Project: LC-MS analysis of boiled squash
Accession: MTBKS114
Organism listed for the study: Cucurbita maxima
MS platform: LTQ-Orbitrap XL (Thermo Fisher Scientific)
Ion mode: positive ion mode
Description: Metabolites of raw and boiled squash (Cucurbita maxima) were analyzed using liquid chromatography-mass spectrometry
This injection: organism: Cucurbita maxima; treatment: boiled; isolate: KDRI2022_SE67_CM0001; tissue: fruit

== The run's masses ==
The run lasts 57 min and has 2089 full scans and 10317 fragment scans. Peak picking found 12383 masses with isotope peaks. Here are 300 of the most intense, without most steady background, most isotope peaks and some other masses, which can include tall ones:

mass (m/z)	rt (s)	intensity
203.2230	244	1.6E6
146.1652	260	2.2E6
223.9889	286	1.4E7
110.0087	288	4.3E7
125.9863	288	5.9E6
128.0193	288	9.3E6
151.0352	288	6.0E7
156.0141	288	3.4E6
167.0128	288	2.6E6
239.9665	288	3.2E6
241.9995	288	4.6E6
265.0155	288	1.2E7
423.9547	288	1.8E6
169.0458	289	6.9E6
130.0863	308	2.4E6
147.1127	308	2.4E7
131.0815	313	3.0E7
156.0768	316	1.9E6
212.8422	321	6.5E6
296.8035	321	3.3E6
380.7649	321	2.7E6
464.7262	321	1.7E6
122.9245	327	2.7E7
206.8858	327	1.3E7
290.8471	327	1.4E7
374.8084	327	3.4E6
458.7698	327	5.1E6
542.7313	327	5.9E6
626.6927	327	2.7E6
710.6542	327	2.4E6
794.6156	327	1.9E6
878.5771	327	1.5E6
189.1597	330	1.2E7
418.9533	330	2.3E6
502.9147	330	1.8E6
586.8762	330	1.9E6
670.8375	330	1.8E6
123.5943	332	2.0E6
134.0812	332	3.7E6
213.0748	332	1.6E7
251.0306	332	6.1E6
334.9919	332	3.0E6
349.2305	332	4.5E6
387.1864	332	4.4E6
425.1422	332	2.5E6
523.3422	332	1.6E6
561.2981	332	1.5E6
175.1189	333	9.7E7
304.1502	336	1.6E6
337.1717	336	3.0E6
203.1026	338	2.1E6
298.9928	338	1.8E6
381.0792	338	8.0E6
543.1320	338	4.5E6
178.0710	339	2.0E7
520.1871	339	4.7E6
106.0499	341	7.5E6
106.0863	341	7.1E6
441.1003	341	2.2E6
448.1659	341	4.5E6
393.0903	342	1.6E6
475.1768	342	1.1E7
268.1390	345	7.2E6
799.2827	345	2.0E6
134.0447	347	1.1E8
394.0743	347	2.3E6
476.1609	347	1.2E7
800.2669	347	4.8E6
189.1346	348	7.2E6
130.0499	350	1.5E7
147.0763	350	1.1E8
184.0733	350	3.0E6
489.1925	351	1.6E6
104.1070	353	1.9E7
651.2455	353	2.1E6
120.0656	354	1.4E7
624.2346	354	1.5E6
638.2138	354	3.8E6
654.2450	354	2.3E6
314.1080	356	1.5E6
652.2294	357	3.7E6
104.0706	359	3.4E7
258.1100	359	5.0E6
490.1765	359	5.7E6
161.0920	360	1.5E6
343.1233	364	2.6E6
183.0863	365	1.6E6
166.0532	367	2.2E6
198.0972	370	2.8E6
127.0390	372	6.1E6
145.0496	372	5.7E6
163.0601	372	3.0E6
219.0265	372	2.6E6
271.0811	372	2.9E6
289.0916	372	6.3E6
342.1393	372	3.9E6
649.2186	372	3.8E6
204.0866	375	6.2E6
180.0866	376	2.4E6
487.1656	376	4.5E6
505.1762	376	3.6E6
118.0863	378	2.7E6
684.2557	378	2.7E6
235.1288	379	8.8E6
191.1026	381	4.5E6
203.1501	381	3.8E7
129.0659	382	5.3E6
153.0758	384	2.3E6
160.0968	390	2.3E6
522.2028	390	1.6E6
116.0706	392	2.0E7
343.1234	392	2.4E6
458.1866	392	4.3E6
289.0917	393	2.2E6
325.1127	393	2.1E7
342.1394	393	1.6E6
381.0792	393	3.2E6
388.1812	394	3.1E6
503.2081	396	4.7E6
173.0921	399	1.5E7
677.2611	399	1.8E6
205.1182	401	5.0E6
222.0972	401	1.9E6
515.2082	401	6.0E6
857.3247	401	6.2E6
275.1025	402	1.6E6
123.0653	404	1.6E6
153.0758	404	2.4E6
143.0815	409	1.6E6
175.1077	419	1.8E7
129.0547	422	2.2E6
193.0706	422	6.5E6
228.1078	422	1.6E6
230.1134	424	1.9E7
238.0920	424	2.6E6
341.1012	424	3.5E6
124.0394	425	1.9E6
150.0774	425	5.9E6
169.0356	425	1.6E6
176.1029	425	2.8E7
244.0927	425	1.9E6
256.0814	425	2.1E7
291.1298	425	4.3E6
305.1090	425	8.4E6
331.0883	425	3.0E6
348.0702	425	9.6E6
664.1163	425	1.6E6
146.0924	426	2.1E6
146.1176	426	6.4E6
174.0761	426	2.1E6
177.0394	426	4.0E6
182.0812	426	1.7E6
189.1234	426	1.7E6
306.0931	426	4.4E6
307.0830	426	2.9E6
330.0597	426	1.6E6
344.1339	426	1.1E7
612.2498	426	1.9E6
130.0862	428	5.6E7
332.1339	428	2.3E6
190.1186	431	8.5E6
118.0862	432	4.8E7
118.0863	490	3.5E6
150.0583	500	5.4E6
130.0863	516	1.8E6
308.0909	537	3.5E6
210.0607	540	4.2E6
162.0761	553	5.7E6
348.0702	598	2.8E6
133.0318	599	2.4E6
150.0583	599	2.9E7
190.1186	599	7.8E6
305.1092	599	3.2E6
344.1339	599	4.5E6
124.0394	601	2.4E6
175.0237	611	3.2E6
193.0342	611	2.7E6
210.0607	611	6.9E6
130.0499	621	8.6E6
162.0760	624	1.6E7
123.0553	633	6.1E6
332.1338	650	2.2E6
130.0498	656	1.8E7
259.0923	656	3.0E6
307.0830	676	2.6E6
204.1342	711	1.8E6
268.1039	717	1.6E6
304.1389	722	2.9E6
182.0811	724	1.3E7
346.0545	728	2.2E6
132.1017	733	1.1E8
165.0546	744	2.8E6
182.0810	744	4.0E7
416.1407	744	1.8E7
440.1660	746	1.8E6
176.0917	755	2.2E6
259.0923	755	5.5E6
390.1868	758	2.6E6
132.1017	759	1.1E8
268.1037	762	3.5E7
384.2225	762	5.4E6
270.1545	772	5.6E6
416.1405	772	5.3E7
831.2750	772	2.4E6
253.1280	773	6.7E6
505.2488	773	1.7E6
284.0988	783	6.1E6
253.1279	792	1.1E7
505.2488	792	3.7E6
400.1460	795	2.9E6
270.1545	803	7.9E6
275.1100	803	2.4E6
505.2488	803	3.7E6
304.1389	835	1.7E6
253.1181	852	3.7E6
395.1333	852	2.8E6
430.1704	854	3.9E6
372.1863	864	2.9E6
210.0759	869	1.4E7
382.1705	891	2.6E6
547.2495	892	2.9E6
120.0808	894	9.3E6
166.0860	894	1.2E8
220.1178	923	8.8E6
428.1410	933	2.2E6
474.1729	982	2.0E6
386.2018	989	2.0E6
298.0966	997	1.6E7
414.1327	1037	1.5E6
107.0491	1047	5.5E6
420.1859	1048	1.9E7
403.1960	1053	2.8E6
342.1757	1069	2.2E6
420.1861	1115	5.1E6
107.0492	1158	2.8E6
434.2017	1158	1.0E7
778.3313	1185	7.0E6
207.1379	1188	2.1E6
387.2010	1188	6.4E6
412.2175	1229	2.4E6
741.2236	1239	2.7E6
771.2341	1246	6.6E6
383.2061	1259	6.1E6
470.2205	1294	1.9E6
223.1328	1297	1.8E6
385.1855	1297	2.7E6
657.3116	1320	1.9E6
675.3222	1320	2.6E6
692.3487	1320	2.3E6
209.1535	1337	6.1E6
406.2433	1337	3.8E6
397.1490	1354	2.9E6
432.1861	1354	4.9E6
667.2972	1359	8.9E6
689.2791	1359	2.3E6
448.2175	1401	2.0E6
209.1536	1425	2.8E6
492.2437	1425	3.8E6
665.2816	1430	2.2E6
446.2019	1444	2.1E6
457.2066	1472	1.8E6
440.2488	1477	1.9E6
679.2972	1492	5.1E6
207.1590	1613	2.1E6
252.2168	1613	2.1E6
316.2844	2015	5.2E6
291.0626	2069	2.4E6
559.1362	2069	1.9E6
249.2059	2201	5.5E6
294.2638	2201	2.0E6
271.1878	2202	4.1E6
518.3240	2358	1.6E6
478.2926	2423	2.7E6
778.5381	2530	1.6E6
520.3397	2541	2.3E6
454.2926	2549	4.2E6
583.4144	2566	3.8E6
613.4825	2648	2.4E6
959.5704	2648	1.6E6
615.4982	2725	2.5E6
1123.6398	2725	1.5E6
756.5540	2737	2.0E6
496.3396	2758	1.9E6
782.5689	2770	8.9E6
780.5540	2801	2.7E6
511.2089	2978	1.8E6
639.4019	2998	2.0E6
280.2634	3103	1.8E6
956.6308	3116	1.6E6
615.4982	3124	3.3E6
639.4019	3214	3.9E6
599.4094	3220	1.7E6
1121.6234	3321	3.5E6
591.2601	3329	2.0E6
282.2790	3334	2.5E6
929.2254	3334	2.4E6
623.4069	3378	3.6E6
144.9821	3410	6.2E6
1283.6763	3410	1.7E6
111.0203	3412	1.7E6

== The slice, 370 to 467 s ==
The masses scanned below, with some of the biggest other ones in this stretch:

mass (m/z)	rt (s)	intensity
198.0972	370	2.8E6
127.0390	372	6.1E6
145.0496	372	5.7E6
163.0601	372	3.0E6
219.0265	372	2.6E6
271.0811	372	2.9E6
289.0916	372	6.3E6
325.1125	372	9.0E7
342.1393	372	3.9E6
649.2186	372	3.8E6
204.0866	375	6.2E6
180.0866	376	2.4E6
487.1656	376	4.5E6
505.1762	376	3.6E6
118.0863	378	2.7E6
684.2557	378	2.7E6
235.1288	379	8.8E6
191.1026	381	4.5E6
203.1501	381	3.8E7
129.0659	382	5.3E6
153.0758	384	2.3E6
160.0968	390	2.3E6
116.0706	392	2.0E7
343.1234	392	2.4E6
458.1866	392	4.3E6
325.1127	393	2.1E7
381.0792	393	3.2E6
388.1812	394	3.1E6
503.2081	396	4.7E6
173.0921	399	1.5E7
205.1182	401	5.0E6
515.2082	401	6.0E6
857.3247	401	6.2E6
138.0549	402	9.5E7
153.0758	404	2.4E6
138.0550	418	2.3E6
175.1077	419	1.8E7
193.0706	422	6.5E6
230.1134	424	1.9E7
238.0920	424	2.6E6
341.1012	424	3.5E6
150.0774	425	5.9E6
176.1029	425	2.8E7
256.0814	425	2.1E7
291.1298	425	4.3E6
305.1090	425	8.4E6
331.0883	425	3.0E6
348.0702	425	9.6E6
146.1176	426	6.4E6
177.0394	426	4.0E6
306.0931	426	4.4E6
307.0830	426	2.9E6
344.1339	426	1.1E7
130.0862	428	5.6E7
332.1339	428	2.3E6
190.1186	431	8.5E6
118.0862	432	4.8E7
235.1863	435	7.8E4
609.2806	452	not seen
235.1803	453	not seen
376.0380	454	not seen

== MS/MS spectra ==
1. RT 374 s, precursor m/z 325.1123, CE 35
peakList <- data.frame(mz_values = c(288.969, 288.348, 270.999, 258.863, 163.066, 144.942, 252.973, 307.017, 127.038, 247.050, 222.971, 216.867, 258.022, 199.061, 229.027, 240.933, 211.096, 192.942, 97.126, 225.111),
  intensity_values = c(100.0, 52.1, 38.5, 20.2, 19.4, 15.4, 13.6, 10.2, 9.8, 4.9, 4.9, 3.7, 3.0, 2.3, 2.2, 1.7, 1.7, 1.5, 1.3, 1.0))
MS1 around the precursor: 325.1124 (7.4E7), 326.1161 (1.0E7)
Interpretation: Tentative composition C12H21O10+. The call may need more than this one scan. Some main peaks are unassigned, so the spectrum may be mixed.

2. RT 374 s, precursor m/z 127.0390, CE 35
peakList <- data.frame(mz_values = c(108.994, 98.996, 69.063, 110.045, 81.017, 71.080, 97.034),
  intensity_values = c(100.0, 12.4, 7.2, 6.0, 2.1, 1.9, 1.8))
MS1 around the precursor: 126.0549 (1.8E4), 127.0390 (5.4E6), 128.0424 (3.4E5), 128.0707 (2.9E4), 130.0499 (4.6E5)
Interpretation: Tentative composition C6H7O3+. Some main peaks are unassigned, so the spectrum may be mixed.

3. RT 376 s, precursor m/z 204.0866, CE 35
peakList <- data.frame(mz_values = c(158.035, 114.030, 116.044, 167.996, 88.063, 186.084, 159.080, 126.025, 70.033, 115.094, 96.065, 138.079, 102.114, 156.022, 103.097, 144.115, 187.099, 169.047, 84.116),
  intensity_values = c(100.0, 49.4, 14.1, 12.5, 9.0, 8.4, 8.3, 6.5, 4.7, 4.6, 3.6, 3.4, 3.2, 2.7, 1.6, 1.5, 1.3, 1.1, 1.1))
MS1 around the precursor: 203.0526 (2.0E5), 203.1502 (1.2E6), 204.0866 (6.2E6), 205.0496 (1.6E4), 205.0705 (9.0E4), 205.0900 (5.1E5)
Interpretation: Tentative composition C8H14NO5+. This scan alone may not settle the call. Some main peaks are unassigned, so the spectrum may be mixed.

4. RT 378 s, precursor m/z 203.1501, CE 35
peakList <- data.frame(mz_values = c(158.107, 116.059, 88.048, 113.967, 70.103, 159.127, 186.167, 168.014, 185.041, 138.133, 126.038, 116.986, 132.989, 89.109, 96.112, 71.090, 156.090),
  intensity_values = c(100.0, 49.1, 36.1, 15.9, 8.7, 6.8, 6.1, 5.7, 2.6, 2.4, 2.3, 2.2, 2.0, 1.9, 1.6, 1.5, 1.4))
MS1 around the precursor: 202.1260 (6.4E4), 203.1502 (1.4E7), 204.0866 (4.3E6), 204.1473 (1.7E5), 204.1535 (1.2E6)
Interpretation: Tentative composition C8H19N4O2+. This scan alone may not settle the call. Some main peaks are unassigned, so the spectrum may be mixed.

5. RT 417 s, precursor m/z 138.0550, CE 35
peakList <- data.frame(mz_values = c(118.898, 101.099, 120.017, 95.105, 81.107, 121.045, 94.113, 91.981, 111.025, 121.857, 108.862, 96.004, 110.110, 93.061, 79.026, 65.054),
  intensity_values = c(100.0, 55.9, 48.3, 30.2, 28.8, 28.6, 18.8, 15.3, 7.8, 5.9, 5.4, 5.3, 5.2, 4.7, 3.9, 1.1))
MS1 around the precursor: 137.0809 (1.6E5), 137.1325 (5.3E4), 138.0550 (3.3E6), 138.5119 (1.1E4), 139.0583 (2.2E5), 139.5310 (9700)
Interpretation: Tentative composition C7H8NO2+. This scan alone may not settle the call. Some main peaks are unassigned, so the spectrum may be mixed.

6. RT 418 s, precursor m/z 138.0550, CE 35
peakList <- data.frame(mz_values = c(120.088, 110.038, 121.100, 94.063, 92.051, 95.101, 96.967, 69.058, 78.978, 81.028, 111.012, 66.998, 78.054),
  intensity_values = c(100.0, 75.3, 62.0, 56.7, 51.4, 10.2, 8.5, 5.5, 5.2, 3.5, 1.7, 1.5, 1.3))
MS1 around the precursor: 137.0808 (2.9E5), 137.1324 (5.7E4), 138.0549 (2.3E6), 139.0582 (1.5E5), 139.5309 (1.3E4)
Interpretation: Tentative composition C7H8NO2+. This scan alone may not settle the call.

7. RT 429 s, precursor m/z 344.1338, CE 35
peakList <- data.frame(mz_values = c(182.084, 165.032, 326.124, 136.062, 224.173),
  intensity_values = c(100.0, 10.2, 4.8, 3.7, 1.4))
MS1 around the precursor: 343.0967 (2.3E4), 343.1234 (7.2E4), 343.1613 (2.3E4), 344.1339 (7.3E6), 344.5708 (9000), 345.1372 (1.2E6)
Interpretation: Tentative composition C15H22NO8+. The call may need more than this one scan. Some main peaks are unassigned, so the spectrum may be mixed.

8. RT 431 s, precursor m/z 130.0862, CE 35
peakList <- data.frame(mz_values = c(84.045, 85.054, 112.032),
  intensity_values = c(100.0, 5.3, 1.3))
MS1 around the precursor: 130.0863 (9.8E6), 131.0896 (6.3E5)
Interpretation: The ion is C6H12NO2+.
Fragment ions: 84.045 C4H6NO+

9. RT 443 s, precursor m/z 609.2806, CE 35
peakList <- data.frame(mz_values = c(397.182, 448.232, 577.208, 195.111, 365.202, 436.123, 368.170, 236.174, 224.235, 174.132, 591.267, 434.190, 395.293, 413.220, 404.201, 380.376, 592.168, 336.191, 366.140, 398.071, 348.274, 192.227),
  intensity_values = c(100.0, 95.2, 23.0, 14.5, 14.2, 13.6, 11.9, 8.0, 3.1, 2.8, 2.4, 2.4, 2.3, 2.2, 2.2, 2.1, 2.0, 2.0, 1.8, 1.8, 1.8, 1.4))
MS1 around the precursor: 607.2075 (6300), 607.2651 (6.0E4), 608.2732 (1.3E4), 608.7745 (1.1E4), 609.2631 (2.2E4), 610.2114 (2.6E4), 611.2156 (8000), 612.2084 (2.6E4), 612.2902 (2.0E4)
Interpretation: Tentatively Reserpine, COC(=O)C1C2CC3c4[nH]c5cc(OC)ccc5c4CCN3CC2CC(OC(=O)c2cc(OC)c(OC)c(OC)c2)C1OC (C33H40N2O9, [M+H]+). This scan alone may not settle the call.
Candidates for C33H40N2O9 [M+H]+, with the chance of each: Reserpine, COC(=O)C1C2CC3c4[nH]c5cc(OC)ccc5c4CCN3CC2CC(OC(=O)c2cc(OC)c(OC)c(OC)c2)C1OC: 52%; Methoserpidine, COC(=O)C1C2CC3c4[nH]c5ccc(OC)cc5c4CCN3CC2CC(OC(=O)c2cc(OC)c(OC)c(OC)c2)C1OC: 17%; not listed: 31%
Fragment ions: 448.232 C24H34NO7+; 397.182 C27H25O3+; 368.170 C18H26NO7+; 365.202 C26H25N2+

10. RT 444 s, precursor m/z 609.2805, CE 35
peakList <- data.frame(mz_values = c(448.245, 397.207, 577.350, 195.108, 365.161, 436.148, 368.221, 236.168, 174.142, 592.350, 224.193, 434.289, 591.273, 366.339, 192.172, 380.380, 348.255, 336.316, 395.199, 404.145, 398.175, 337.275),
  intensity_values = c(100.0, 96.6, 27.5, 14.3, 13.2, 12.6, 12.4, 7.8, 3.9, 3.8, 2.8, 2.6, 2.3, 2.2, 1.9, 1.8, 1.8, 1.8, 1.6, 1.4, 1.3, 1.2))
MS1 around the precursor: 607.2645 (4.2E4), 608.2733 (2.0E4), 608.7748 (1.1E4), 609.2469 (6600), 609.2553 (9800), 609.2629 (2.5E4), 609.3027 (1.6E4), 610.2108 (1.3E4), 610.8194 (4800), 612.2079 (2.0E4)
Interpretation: Tentative composition C33H41N2O9+.
Fragment ions: 368.221 C23H30NO3+; 365.161 C19H25O7+

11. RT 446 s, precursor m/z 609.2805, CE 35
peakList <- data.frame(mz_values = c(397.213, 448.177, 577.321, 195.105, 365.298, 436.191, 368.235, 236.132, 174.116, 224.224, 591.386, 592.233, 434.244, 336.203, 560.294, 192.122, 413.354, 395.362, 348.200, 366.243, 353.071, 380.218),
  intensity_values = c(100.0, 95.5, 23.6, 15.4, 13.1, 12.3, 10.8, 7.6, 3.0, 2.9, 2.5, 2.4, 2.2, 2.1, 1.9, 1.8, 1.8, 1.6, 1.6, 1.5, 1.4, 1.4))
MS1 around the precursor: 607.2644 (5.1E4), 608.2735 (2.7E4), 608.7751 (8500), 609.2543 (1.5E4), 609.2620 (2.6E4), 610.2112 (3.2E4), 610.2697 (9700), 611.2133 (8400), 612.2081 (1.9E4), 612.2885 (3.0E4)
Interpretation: Likely Reserpine, COC(=O)C1C2CC3c4[nH]c5cc(OC)ccc5c4CCN3CC2CC(OC(=O)c2cc(OC)c(OC)c(OC)c2)C1OC or a close isomer (C33H40N2O9, [M+H]+). This scan alone may not settle the call.
Candidates for C33H40N2O9 [M+H]+, with the chance of each: Reserpine, COC(=O)C1C2CC3c4[nH]c5cc(OC)ccc5c4CCN3CC2CC(OC(=O)c2cc(OC)c(OC)c(OC)c2)C1OC: 40%; Methoserpidine, COC(=O)C1C2CC3c4[nH]c5ccc(OC)cc5c4CCN3CC2CC(OC(=O)c2cc(OC)c(OC)c(OC)c2)C1OC: 15%; not listed: 45%
Fragment ions: 448.177 C26H26NO6+; 365.298 C25H37N2+

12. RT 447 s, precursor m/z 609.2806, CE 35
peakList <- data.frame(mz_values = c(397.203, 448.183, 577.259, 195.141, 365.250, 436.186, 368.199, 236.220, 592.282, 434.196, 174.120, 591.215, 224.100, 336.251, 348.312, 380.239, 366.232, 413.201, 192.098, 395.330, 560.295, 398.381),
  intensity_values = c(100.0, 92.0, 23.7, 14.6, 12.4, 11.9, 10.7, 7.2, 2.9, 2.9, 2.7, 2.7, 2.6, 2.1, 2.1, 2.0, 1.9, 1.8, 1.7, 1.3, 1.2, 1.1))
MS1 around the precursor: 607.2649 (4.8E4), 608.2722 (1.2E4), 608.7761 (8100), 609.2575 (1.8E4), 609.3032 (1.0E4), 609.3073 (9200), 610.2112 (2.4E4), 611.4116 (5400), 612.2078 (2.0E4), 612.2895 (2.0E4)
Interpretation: [M+H]+ of C33H40N2O9; a weak lead is Reserpine, COC(=O)C1C2CC3c4[nH]c5cc(OC)ccc5c4CCN3CC2CC(OC(=O)c2cc(OC)c(OC)c(OC)c2)C1OC or something close to it.
Candidates for C33H40N2O9 [M+H]+, with the chance of each: Reserpine, COC(=O)C1C2CC3c4[nH]c5cc(OC)ccc5c4CCN3CC2CC(OC(=O)c2cc(OC)c(OC)c(OC)c2)C1OC: 36%; not listed: 64%
Fragment ions: 577.259 C32H37N2O8+; 368.199 C26H26NO+

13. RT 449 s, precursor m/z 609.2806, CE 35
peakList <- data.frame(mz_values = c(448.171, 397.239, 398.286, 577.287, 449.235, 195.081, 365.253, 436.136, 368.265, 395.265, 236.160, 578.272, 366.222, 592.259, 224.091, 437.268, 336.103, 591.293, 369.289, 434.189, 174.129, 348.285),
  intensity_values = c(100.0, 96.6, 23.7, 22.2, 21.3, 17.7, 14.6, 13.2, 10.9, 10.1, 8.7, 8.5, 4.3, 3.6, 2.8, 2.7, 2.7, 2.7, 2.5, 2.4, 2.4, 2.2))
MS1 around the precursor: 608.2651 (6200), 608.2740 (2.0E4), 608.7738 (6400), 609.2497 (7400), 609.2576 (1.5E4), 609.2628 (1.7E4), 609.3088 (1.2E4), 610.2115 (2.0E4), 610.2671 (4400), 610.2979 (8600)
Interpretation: Tentatively Reserpine, COC(=O)C1C2CC3c4[nH]c5cc(OC)ccc5c4CCN3CC2CC(OC(=O)c2cc(OC)c(OC)c(OC)c2)C1OC (C33H40N2O9, [M+H]+). This scan alone may not settle the call.
Candidates for C33H40N2O9 [M+H]+, with the chance of each: Reserpine, COC(=O)C1C2CC3c4[nH]c5cc(OC)ccc5c4CCN3CC2CC(OC(=O)c2cc(OC)c(OC)c(OC)c2)C1OC: 51%; Methoserpidine, COC(=O)C1C2CC3c4[nH]c5ccc(OC)cc5c4CCN3CC2CC(OC(=O)c2cc(OC)c(OC)c(OC)c2)C1OC: 15%; not listed: 34%
Fragment ions: 436.136 C24H22NO7+; 398.286 C29H36N+; 397.239 C25H33O4+; 366.222 C27H28N+; 195.081 C14H11O+

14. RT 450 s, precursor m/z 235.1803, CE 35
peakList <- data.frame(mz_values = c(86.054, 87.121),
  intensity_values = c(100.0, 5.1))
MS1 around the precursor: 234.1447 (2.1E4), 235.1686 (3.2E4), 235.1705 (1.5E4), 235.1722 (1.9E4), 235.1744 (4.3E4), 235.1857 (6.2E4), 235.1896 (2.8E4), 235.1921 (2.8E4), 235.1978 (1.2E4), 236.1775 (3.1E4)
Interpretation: Tentative composition C14H23N2O+. Some main peaks are unassigned, so the spectrum may be mixed.

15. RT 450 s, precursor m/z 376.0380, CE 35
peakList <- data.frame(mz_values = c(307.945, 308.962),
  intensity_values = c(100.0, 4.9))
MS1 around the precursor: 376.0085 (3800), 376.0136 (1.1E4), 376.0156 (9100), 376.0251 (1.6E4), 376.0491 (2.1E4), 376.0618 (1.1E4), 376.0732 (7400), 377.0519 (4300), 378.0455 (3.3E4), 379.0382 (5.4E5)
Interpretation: Tentative composition C15H17Cl3N3O2+. This scan alone may not settle the call. Some main peaks are unassigned, so the spectrum may be mixed.

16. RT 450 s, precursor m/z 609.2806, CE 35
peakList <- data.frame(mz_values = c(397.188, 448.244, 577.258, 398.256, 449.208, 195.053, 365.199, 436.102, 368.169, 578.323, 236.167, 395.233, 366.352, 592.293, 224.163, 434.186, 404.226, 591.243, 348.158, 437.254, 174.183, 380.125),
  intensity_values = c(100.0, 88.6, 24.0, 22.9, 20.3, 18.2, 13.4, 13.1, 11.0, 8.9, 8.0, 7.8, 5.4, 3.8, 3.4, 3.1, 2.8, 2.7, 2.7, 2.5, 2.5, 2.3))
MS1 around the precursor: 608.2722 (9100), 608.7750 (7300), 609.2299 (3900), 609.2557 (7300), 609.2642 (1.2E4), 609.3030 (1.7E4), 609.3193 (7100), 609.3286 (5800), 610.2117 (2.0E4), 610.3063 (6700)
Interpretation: Tentatively Reserpine, COC(=O)C1C2CC3c4[nH]c5cc(OC)ccc5c4CCN3CC2CC(OC(=O)c2cc(OC)c(OC)c(OC)c2)C1OC (C33H40N2O9, [M+H]+). This scan alone may not settle the call.
Candidates for C33H40N2O9 [M+H]+, with the chance of each: Reserpine, COC(=O)C1C2CC3c4[nH]c5cc(OC)ccc5c4CCN3CC2CC(OC(=O)c2cc(OC)c(OC)c(OC)c2)C1OC: 51%; Methoserpidine, COC(=O)C1C2CC3c4[nH]c5ccc(OC)cc5c4CCN3CC2CC(OC(=O)c2cc(OC)c(OC)c(OC)c2)C1OC: 16%; not listed: 33%
Fragment ions: 577.258 C32H37N2O8+; 436.102 C23H18NO8+; 395.233 C24H31N2O3+; 368.169 C18H26NO7+

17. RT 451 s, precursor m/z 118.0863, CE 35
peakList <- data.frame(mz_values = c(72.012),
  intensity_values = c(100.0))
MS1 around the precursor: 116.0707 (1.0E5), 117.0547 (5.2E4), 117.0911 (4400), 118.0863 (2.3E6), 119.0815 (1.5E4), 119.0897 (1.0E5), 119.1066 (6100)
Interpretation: Tentative composition C5H12NO2+. This scan alone may not settle the call. Some main peaks are unassigned, so the spectrum may be mixed.

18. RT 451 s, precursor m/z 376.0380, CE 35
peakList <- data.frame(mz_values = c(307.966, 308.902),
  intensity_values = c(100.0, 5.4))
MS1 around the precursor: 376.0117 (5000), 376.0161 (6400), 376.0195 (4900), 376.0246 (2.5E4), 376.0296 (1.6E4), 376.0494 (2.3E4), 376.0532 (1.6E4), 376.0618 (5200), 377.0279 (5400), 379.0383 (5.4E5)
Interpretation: Tentatively Prochloraz, CCCN(CCOc1c(Cl)cc(Cl)cc1Cl)C(=O)n1ccnc1 (C15H16Cl3N3O2, [M+H]+). This scan alone may not settle the call.
Candidates for C15H16Cl3N3O2 [M+H]+, with the chance of each: Prochloraz, CCCN(CCOc1c(Cl)cc(Cl)cc1Cl)C(=O)n1ccnc1: 69%; not listed: 31%

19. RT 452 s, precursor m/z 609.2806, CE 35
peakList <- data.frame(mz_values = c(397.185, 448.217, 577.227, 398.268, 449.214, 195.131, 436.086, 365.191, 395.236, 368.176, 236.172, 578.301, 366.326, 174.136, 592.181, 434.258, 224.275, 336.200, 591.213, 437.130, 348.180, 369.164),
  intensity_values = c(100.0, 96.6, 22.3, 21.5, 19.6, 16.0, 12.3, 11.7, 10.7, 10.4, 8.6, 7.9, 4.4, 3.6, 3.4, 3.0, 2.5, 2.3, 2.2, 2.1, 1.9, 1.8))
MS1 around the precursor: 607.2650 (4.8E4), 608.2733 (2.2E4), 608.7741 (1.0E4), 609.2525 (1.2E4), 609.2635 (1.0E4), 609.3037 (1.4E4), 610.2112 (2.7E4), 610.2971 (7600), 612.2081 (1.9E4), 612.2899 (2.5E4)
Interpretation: Tentatively Reserpine, COC(=O)C1C2CC3c4[nH]c5cc(OC)ccc5c4CCN3CC2CC(OC(=O)c2cc(OC)c(OC)c(OC)c2)C1OC (C33H40N2O9, [M+H]+). This scan alone may not settle the call.
Candidates for C33H40N2O9 [M+H]+, with the chance of each: Reserpine, COC(=O)C1C2CC3c4[nH]c5cc(OC)ccc5c4CCN3CC2CC(OC(=O)c2cc(OC)c(OC)c(OC)c2)C1OC: 52%; Methoserpidine, COC(=O)C1C2CC3c4[nH]c5ccc(OC)cc5c4CCN3CC2CC(OC(=O)c2cc(OC)c(OC)c(OC)c2)C1OC: 18%; COC(=O)C1=C(OC)C(OC(=O)c2cc(OC)c(OC)c(OC)c2)CC2CN3CCC4c5ccc(OC)cc5NC4C3CC12: 3%; not listed: 27%
Fragment ions: 398.268 C25H36NO3+; 397.185 C20H29O8+

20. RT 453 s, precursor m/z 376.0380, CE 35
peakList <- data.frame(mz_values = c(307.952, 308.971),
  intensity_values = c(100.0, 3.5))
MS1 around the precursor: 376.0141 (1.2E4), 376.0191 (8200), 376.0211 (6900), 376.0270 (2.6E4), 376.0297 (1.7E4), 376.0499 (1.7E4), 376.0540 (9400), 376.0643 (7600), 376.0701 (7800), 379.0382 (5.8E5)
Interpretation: Tentative composition C15H17Cl3N3O2+. This scan alone may not settle the call. Some main peaks are unassigned, so the spectrum may be mixed.

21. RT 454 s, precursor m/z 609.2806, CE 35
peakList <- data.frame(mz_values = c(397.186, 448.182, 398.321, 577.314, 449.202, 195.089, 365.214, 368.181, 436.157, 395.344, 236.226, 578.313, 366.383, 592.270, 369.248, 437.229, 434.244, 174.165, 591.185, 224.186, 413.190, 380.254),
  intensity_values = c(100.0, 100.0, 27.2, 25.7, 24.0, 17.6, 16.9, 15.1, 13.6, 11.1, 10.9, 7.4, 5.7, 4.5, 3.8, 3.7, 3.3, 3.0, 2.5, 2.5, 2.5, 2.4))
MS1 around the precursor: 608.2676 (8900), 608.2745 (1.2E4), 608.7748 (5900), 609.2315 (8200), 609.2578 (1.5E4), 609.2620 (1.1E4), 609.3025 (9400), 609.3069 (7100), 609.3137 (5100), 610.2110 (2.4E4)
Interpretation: Tentatively Reserpine, COC(=O)C1C2CC3c4[nH]c5cc(OC)ccc5c4CCN3CC2CC(OC(=O)c2cc(OC)c(OC)c(OC)c2)C1OC (C33H40N2O9, [M+H]+). This scan alone may not settle the call.
Candidates for C33H40N2O9 [M+H]+, with the chance of each: Reserpine, COC(=O)C1C2CC3c4[nH]c5cc(OC)ccc5c4CCN3CC2CC(OC(=O)c2cc(OC)c(OC)c(OC)c2)C1OC: 58%; Methoserpidine, COC(=O)C1C2CC3c4[nH]c5ccc(OC)cc5c4CCN3CC2CC(OC(=O)c2cc(OC)c(OC)c(OC)c2)C1OC: 11%; not listed: 31%
Fragment ions: 436.157 C21H26NO9+; 397.186 C20H29O8+

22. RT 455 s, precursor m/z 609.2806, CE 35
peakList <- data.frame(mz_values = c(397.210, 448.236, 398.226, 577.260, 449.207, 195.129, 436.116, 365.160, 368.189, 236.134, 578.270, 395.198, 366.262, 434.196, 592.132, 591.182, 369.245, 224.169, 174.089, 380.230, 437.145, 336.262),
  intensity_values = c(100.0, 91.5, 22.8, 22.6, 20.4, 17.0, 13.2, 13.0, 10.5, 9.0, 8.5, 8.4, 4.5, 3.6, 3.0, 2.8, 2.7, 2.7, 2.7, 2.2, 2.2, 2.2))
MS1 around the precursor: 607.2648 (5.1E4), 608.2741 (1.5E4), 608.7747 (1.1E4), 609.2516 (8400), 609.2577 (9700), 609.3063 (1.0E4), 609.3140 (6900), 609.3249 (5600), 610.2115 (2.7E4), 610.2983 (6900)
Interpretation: Tentatively Reserpine, COC(=O)C1C2CC3c4[nH]c5cc(OC)ccc5c4CCN3CC2CC(OC(=O)c2cc(OC)c(OC)c(OC)c2)C1OC (C33H40N2O9, [M+H]+).
Candidates for C33H40N2O9 [M+H]+, with the chance of each: Reserpine, COC(=O)C1C2CC3c4[nH]c5cc(OC)ccc5c4CCN3CC2CC(OC(=O)c2cc(OC)c(OC)c(OC)c2)C1OC: 56%; Methoserpidine, COC(=O)C1C2CC3c4[nH]c5ccc(OC)cc5c4CCN3CC2CC(OC(=O)c2cc(OC)c(OC)c(OC)c2)C1OC: 21%; not listed: 23%
Fragment ions: 577.260 C32H37N2O8+; 449.207 C26H29N2O5+; 365.160 C19H25O7+

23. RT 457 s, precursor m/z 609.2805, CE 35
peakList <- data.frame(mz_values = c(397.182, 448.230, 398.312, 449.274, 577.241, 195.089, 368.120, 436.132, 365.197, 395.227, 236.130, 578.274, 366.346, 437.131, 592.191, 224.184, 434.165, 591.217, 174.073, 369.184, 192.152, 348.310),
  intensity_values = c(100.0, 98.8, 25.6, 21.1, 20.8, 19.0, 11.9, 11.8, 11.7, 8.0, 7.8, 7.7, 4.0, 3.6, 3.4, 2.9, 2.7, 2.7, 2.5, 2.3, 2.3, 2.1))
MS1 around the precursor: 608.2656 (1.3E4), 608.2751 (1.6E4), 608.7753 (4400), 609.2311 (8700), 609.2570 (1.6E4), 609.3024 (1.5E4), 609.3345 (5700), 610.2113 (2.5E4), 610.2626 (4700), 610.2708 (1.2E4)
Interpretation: Tentatively Reserpine, COC(=O)C1C2CC3c4[nH]c5cc(OC)ccc5c4CCN3CC2CC(OC(=O)c2cc(OC)c(OC)c(OC)c2)C1OC (C33H40N2O9, [M+H]+). This scan alone may not settle the call.
Candidates for C33H40N2O9 [M+H]+, with the chance of each: Reserpine, COC(=O)C1C2CC3c4[nH]c5cc(OC)ccc5c4CCN3CC2CC(OC(=O)c2cc(OC)c(OC)c(OC)c2)C1OC: 58%; Methoserpidine, COC(=O)C1C2CC3c4[nH]c5ccc(OC)cc5c4CCN3CC2CC(OC(=O)c2cc(OC)c(OC)c(OC)c2)C1OC: 11%; not listed: 31%
Fragment ions: 365.197 C20H29O6+; 236.130 C13H18NO3+

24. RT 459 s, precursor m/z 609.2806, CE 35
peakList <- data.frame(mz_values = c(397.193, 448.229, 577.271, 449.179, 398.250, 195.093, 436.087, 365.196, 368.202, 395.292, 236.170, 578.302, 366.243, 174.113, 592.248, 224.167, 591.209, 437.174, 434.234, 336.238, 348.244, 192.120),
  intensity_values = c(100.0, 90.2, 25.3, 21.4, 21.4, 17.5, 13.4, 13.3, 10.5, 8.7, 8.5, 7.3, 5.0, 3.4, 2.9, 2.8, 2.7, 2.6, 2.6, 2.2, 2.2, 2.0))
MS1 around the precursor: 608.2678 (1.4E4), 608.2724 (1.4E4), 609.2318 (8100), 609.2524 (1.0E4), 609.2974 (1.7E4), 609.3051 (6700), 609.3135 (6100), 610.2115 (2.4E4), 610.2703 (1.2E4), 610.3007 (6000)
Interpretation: Tentatively Reserpine, COC(=O)C1C2CC3c4[nH]c5cc(OC)ccc5c4CCN3CC2CC(OC(=O)c2cc(OC)c(OC)c(OC)c2)C1OC (C33H40N2O9, [M+H]+). This scan alone may not settle the call.
Candidates for C33H40N2O9 [M+H]+, with the chance of each: Reserpine, COC(=O)C1C2CC3c4[nH]c5cc(OC)ccc5c4CCN3CC2CC(OC(=O)c2cc(OC)c(OC)c(OC)c2)C1OC: 58%; Methoserpidine, COC(=O)C1C2CC3c4[nH]c5ccc(OC)cc5c4CCN3CC2CC(OC(=O)c2cc(OC)c(OC)c(OC)c2)C1OC: 11%; not listed: 31%
Fragment ions: 398.250 C28H32NO+; 368.202 C26H26NO+; 366.243 C24H32NO2+; 365.196 C20H29O6+; 195.093 C13H11N2+

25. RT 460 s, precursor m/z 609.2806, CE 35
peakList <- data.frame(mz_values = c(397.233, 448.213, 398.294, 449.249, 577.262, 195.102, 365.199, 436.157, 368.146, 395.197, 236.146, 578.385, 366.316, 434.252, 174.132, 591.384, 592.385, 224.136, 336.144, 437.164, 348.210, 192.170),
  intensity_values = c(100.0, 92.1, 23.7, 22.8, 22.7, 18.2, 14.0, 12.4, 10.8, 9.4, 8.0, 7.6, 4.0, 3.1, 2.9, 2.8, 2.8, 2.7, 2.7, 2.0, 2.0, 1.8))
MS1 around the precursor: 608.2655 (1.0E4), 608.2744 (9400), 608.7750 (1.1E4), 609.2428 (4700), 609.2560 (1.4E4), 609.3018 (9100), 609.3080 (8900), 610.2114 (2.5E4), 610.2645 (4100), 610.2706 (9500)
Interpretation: Tentatively Reserpine, COC(=O)C1C2CC3c4[nH]c5cc(OC)ccc5c4CCN3CC2CC(OC(=O)c2cc(OC)c(OC)c(OC)c2)C1OC (C33H40N2O9, [M+H]+). This scan alone may not settle the call.
Candidates for C33H40N2O9 [M+H]+, with the chance of each: Reserpine, COC(=O)C1C2CC3c4[nH]c5cc(OC)ccc5c4CCN3CC2CC(OC(=O)c2cc(OC)c(OC)c(OC)c2)C1OC: 51%; Methoserpidine, COC(=O)C1C2CC3c4[nH]c5ccc(OC)cc5c4CCN3CC2CC(OC(=O)c2cc(OC)c(OC)c(OC)c2)C1OC: 20%; not listed: 29%
Fragment ions: 448.213 C27H30NO5+; 436.157 C21H26NO9+; 397.233 C20H33N2O6+; 236.146 C17H18N+; 195.102 C11H15O3+

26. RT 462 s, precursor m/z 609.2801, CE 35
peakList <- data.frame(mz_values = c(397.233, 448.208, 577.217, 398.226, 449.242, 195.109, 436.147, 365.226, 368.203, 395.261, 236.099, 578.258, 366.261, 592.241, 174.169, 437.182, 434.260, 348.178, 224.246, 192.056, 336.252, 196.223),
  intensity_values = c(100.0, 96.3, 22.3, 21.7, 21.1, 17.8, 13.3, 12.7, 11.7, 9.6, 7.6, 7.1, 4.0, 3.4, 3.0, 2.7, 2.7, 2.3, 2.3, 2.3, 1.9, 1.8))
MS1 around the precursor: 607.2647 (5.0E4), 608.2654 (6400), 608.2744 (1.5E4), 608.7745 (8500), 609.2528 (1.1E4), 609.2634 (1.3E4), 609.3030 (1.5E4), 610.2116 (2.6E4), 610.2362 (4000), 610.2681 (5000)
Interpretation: [M+H]+ of C33H40N2O9; a weak lead is Methoserpidine, COC(=O)C1C2CC3c4[nH]c5ccc(OC)cc5c4CCN3CC2CC(OC(=O)c2cc(OC)c(OC)c(OC)c2)C1OC or something close to it. This scan alone may not settle the call.
Fragment ions: 449.242 C27H33N2O4+; 397.233 C20H33N2O6+

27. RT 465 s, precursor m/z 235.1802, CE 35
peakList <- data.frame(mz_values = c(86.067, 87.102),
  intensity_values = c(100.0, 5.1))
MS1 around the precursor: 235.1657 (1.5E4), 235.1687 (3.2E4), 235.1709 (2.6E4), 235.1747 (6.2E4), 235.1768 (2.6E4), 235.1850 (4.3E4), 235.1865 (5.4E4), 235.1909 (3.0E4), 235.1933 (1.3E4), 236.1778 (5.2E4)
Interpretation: Tentative composition C14H23N2O+. Some main peaks are unassigned, so the spectrum may be mixed.

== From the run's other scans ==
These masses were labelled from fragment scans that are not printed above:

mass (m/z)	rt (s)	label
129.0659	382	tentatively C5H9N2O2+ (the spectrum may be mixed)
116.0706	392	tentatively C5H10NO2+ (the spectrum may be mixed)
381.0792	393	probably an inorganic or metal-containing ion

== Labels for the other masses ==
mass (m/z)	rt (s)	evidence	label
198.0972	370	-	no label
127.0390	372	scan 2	tentatively C6H7O3+ (the spectrum may be mixed)
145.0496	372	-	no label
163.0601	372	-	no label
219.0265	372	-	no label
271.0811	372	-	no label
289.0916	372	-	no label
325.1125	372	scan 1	tentatively C12H21O10+ (the spectrum may be mixed), which with 342.1393 and 649.2186 fits [M+H]+ of C12H20O10
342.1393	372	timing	probably [M+NH4]+ of the molecule that gives 325.1125 (tentatively C12H20O10)
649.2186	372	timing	probably [2M+H]+ of the molecule that gives 325.1125 (tentatively C12H20O10)
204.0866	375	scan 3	tentatively C8H14NO5+ (the spectrum may be mixed)
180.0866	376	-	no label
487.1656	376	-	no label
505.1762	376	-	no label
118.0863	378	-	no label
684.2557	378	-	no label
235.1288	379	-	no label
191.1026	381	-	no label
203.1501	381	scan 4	tentatively C8H19N4O2+ (the spectrum may be mixed)
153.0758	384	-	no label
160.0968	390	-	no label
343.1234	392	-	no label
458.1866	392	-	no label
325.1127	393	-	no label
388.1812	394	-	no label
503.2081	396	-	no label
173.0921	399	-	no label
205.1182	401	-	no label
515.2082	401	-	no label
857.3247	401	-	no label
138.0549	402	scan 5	tentatively C7H8NO2+ (the spectrum may be mixed)
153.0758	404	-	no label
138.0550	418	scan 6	tentatively C7H8NO2+
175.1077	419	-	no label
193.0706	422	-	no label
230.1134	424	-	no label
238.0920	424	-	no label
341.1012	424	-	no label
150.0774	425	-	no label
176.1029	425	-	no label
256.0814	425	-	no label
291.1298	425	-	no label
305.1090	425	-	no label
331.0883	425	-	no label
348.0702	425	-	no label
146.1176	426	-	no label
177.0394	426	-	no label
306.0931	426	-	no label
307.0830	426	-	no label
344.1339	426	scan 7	tentatively C15H22NO8+ (the spectrum may be mixed)
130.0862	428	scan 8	C6H12NO2+
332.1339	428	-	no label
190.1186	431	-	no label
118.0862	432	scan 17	tentatively C5H12NO2+ (the spectrum may be mixed)
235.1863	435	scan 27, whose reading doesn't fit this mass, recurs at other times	no label (perhaps background, or a peak's tail)
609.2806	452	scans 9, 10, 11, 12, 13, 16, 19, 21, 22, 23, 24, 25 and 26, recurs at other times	likely Reserpine or an isomer, C33H40N2O9 [M+H]+, often an added standard (not in the survey scan, so doubtful) (perhaps background, or a peak's tail)
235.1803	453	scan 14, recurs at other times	tentatively C14H23N2O+ (the spectrum may be mixed) (not in the survey scan, so doubtful) (perhaps background, or a peak's tail)
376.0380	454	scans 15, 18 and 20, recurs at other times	tentatively Prochloraz, C15H16Cl3N3O2 [M+H]+ (not in the survey scan, so doubtful) (perhaps background, or a peak's tail)

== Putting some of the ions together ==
- At 372 s, 3 masses probably come from one molecule, C12H20O10: 325.1125 [M+H]+, 342.1393 [M+NH4]+ and 649.2186 [2M+H]+.